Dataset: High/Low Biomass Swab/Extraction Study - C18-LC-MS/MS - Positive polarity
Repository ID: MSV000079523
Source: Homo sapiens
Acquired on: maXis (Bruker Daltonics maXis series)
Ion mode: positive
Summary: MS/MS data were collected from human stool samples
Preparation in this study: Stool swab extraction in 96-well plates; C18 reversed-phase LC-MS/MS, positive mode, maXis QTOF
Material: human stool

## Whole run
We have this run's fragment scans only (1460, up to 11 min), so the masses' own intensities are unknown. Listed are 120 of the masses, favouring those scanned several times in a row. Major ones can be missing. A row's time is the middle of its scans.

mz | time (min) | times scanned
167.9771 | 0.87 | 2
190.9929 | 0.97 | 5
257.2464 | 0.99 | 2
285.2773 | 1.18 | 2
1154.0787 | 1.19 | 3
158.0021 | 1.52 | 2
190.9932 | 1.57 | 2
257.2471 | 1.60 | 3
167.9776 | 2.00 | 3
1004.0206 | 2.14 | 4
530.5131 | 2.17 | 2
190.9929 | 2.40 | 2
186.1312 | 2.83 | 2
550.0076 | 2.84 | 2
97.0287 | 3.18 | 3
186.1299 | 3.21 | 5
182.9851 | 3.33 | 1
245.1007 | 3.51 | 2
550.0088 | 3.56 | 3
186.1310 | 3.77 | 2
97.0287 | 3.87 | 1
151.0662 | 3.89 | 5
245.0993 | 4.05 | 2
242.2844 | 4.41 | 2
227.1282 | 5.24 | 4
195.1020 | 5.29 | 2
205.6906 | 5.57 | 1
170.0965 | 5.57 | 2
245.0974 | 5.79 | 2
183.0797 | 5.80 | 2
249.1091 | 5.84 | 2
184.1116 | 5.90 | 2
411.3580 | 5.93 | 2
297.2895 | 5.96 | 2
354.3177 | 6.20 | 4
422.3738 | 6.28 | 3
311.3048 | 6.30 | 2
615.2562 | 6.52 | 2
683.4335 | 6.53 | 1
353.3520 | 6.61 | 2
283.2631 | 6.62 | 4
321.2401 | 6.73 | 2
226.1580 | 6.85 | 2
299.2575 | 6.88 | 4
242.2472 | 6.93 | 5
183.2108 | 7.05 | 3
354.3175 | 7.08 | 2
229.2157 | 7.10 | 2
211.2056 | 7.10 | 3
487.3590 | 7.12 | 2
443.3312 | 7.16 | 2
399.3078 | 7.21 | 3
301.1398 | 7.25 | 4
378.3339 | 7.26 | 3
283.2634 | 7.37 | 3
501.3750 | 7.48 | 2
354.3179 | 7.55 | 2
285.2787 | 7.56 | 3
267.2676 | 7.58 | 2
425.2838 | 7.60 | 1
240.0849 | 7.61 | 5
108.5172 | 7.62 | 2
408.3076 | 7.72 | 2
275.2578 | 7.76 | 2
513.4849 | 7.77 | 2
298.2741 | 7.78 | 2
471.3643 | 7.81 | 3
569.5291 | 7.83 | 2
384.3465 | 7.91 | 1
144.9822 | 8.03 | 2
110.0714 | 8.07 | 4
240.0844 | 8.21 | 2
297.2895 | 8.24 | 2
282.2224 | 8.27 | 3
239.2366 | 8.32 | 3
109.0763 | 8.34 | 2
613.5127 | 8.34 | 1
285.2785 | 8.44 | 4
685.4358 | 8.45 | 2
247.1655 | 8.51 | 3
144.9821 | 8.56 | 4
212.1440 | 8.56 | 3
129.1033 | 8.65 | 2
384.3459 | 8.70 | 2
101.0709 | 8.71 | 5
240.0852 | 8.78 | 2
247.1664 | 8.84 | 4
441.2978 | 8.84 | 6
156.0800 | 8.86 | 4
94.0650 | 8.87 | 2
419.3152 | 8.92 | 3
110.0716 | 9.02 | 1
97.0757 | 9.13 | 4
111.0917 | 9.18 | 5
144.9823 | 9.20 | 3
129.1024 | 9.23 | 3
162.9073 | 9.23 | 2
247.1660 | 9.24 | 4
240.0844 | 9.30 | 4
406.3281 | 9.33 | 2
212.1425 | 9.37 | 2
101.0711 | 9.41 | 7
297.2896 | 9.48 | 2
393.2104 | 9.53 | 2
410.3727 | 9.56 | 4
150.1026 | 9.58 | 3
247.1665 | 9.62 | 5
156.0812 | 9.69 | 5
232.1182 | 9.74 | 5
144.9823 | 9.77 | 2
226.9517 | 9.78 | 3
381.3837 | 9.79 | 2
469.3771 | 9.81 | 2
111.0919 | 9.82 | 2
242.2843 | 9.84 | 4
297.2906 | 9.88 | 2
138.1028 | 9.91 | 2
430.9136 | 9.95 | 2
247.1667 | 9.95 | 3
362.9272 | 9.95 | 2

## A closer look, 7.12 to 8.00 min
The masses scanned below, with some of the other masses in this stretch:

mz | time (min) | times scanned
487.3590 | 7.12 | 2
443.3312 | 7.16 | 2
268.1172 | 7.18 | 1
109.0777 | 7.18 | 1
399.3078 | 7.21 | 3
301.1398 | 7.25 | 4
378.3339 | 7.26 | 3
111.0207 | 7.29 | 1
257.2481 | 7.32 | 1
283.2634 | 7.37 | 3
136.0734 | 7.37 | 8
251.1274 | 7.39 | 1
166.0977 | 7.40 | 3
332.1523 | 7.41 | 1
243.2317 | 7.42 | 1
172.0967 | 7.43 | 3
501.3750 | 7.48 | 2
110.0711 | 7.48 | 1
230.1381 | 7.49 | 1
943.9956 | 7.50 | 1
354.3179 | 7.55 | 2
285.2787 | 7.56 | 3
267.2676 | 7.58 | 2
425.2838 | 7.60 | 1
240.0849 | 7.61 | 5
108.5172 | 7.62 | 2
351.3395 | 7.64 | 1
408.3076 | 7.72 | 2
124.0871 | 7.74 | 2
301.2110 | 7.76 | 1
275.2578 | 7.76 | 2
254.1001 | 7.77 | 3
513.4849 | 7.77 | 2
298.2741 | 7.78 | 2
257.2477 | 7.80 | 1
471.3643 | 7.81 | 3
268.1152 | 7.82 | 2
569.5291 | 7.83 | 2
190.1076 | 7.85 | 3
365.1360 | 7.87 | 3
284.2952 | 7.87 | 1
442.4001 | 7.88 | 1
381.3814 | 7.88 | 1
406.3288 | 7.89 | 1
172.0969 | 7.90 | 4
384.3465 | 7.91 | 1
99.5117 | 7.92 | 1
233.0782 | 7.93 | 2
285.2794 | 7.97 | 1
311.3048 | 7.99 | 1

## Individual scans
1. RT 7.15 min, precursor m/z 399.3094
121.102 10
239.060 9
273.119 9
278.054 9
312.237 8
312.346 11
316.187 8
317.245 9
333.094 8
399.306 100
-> Ion formula probably C21H44NaO5+. This ion alone may not settle the call.

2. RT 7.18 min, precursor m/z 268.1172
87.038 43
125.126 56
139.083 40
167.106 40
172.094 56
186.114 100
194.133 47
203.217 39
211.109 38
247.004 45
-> No formula scored well. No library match.

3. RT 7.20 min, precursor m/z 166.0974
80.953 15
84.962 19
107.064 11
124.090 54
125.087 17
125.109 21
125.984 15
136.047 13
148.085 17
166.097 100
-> Ion formula probably C8H12N3O+. A better scan would help confirm this.

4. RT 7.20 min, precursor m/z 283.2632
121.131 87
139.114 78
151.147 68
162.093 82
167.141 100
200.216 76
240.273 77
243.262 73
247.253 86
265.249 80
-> Ion formula probably C18H35O2+. Some main peaks are unassigned, so the spectrum may be mixed.

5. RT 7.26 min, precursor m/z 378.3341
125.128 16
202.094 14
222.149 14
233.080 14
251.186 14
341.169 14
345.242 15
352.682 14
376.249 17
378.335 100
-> Ion formula probably C22H45NNaO2+. This ion alone may not settle the call. Some main peaks are unassigned, so the spectrum may be mixed.

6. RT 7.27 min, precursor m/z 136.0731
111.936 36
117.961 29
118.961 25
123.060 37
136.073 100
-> Ion formula probably C6H11NNaO+. This ion alone may not settle the call.

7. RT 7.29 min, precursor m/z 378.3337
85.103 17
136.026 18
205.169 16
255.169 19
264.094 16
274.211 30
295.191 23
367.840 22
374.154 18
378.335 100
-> Composition C22H45NNaO2+; not identified further. This ion alone may not settle the call. Some main peaks are unassigned, so the spectrum may be mixed.

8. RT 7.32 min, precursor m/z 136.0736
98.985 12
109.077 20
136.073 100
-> Ion formula probably C6H11NNaO+. A better scan would help confirm this.

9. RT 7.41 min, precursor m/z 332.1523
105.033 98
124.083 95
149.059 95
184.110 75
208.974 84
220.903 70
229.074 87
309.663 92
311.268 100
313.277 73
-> Ion formula probably C18H22NO5+. A better scan would help confirm this.

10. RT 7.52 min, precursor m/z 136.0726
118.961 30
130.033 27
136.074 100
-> Ion formula probably C6H11NNaO+. A better scan would help confirm this.

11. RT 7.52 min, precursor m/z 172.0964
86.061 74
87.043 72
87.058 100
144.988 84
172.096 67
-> Composition C8H14NO3+; not identified further. A better scan would help confirm this.

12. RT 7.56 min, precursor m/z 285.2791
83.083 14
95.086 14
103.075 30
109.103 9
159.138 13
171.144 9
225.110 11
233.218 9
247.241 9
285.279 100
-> Composition C18H37O2+; not identified further.

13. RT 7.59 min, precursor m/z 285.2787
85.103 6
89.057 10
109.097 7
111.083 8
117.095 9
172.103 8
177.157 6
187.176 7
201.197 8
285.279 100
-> Ion formula probably C18H37O2+.

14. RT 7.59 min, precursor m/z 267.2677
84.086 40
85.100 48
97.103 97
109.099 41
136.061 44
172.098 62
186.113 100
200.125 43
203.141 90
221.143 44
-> Ion formula probably C18H35O+. Some main peaks are unassigned, so the spectrum may be mixed.

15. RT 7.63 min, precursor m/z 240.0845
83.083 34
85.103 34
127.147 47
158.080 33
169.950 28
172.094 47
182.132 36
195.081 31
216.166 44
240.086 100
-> Low-mass fragments fit 85.103 C6H13+. No formula scored well. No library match.

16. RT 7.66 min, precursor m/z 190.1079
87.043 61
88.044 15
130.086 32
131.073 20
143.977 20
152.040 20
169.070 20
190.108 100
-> Composition C8H16NO4+; not identified further.

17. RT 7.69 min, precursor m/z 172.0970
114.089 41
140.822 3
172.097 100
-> Ion formula probably C8H14NO3+. A better scan would help confirm this.

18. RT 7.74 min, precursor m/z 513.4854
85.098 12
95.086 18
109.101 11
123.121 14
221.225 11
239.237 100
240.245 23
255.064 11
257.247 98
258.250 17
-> Composition C32H65O4+; not identified further. A better scan would help confirm this.
Fragment ions: 257.247: C16H33O2+; 239.237: C16H31O+; 221.225: C16H29+; 109.101: C8H13+; 95.086: C7H11+

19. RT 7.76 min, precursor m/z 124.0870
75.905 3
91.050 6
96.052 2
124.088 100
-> Ion formula probably C6H10N3+. A better scan would help confirm this.

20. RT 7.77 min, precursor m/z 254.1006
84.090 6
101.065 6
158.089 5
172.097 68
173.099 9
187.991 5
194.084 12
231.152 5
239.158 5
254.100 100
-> Ion formula probably C10H17NNaO5+.
Candidates for C10H17NO5 [M+Na]+, with the chance of each: 2-[acetyl(2-acetyloxyethyl)amino]ethyl acetate, CC(=O)OCCN(CCOC(C)=O)C(C)=O: 0.38; not listed: 0.62
Fragment ions: 254.100: precursor; 172.097: C8H14NO3+

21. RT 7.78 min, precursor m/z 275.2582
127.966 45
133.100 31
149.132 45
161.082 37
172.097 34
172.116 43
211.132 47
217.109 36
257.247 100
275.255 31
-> Ion formula probably C16H35O3+. A better scan would help confirm this. Some main peaks are unassigned, so the spectrum may be mixed.

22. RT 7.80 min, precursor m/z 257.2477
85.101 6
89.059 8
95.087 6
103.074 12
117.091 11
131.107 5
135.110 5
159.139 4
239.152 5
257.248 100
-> Composition C16H33O2+; not identified further.

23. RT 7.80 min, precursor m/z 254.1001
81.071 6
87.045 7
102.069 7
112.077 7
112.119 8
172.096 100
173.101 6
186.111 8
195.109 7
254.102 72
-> Ion C10H17NNaO5+, likely [M+Na]+ of C10H17NO5; structure open. Likely class: Carboxylic acids and derivatives.
Candidates for C10H17NO5 [M+Na]+, with the chance of each: 2-[acetyl(2-acetyloxyethyl)amino]ethyl acetate, CC(=O)OCCN(CCOC(C)=O)C(C)=O: 0.42; (2-acetamido-3-acetyloxybutyl) acetate, CC(=O)NC(COC(C)=O)C(C)OC(C)=O: 0.04; CC(=O)OCC(COC(C)=O)N(C)C(C)=O (in silico): 0.03; not listed: 0.51
Fragment ions: 254.102: precursor; 172.096: C8H14NO3+; 112.077: C6H10NO+; 87.045: C4H7O2+; 81.071: C6H9+

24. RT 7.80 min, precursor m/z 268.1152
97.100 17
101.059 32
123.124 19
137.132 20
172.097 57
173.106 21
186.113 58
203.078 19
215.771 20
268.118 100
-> Low-mass fragments fit 97.100 C7H13+. No formula scored well. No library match.

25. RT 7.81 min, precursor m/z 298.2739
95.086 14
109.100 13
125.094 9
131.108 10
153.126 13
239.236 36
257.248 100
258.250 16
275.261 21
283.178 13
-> Ion formula probably C18H36NO2+.
Fragment ions: 257.248: C16H33O2+; 239.236: C16H31O+; 153.126: C10H17O+; 131.108: C7H15O2+; 109.100: C8H13+; 95.086: C7H11+

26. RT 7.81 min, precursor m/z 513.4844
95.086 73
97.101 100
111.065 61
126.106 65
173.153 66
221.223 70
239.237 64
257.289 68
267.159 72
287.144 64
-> Ion formula probably C32H65O4+. A better scan would help confirm this. Some main peaks are unassigned, so the spectrum may be mixed.

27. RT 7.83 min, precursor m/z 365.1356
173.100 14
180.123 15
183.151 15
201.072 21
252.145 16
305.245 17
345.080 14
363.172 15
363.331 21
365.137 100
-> Composition C20H22NaO5+; not identified further. This ion alone may not settle the call. Some main peaks are unassigned, so the spectrum may be mixed.

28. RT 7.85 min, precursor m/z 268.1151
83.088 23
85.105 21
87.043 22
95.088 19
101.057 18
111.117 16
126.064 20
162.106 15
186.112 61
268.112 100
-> Low-mass fragments fit 111.117 C8H15+, 87.043 C4H7O2+. No formula scored well. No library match.

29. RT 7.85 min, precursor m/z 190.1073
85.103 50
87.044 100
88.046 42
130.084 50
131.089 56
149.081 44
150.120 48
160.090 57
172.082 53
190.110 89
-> Low-mass fragments fit 87.044 C4H7O2+, 85.103 C6H13+. No formula scored well. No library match.

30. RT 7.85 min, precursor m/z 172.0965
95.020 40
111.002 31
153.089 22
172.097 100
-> Ion formula probably C8H14NO3+. A better scan would help confirm this.

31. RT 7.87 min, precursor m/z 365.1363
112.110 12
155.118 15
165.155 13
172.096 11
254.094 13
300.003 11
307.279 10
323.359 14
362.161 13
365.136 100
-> Ion formula probably C20H22NaO5+. This ion alone may not settle the call.

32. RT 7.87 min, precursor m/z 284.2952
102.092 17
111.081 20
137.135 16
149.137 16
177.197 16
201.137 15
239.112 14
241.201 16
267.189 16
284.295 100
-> Ion formula probably C18H38NO+.

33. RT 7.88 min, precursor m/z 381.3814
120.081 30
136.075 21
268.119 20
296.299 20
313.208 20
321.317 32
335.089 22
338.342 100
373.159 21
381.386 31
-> Formula candidates: C24H49N2O+ 0.10. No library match.

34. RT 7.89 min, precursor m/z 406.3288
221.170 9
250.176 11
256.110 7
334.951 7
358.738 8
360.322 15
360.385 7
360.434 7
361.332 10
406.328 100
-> Composition C23H45NNaO3+; not identified further. This ion alone may not settle the call.

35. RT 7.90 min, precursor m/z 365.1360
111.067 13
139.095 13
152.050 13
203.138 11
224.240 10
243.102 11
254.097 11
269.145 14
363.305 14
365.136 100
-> Composition C20H22NaO5+; not identified further. This ion alone may not settle the call.

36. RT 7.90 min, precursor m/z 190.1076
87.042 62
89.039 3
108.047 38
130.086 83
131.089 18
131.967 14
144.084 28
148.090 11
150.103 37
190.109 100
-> Ion formula probably C8H16NO4+.

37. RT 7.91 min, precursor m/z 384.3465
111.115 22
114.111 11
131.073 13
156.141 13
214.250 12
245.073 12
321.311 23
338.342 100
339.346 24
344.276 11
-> Ion formula probably C23H46NO3+.

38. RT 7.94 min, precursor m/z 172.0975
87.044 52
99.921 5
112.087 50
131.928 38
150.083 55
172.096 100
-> Ion formula probably C8H14NO3+.
Fragment ions: 172.096: precursor; 87.044: C4H7O2+

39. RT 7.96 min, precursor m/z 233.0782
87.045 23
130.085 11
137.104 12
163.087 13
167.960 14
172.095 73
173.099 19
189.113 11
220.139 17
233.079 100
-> Low-mass fragments fit 87.045 C4H7O2+. No formula scored well. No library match.

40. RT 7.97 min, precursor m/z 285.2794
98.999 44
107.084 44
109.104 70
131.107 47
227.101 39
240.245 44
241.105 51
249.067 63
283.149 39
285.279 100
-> Ion formula probably C18H37O2+.

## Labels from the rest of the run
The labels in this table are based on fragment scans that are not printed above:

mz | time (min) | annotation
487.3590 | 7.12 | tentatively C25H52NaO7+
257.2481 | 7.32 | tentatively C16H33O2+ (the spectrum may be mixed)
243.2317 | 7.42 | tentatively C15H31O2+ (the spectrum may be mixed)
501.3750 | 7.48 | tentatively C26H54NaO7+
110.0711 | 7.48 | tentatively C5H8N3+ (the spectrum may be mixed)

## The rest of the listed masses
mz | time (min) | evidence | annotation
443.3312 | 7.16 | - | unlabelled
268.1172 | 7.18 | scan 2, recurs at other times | unlabelled (perhaps background, or a peak's tail)
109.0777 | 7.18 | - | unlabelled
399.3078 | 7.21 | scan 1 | tentatively C21H44NaO5+
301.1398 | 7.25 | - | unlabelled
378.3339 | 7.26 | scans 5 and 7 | tentatively C22H45NNaO2+ (the spectrum may be mixed)
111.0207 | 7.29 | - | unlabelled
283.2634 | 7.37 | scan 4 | tentatively C18H35O2+ (the spectrum may be mixed)
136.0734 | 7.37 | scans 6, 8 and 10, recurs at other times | tentatively C6H11NNaO+ (perhaps background, or a peak's tail)
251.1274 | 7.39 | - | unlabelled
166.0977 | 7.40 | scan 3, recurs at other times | tentatively C8H12N3O+ (perhaps background, or a peak's tail)
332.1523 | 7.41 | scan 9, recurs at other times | tentatively C18H22NO5+ (perhaps background, or a peak's tail)
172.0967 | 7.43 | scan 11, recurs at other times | probably C8H14NO3+ (perhaps background, or a peak's tail)
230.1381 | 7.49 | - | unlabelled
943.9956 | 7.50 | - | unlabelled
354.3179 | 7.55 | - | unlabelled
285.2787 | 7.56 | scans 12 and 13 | probably C18H37O2+
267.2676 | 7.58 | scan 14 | tentatively C18H35O+ (the spectrum may be mixed)
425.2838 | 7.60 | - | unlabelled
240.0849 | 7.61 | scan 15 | unlabelled
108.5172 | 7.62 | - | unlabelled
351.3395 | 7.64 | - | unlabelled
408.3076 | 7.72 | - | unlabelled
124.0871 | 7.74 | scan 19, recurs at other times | tentatively C6H10N3+ (perhaps background, or a peak's tail)
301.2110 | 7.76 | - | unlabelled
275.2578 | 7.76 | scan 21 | tentatively C16H35O3+ (the spectrum may be mixed)
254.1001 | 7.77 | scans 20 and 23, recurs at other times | probably C10H17NO5 [M+Na]+ (perhaps background, or a peak's tail)
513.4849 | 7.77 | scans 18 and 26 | probably C32H65O4+
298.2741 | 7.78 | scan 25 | tentatively C18H36NO2+
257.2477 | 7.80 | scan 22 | probably C16H33O2+
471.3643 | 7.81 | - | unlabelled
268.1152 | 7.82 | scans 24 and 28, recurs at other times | unlabelled (perhaps background, or a peak's tail)
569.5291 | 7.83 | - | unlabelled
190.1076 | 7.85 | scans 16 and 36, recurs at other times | probably C8H16NO4+ (perhaps background, or a peak's tail)
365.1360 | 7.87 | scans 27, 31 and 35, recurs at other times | probably C20H22NaO5+ (the spectrum may be mixed) (perhaps background, or a peak's tail)
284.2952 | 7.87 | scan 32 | tentatively C18H38NO+
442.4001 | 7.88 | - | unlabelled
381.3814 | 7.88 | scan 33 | unlabelled
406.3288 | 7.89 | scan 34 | probably C23H45NNaO3+
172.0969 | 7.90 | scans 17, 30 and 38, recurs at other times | tentatively C8H14NO3+ (perhaps background, or a peak's tail)
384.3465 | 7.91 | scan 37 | tentatively C23H46NO3+
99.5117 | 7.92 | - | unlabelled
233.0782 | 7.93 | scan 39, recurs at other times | unlabelled (perhaps background, or a peak's tail)
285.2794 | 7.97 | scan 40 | tentatively C18H37O2+
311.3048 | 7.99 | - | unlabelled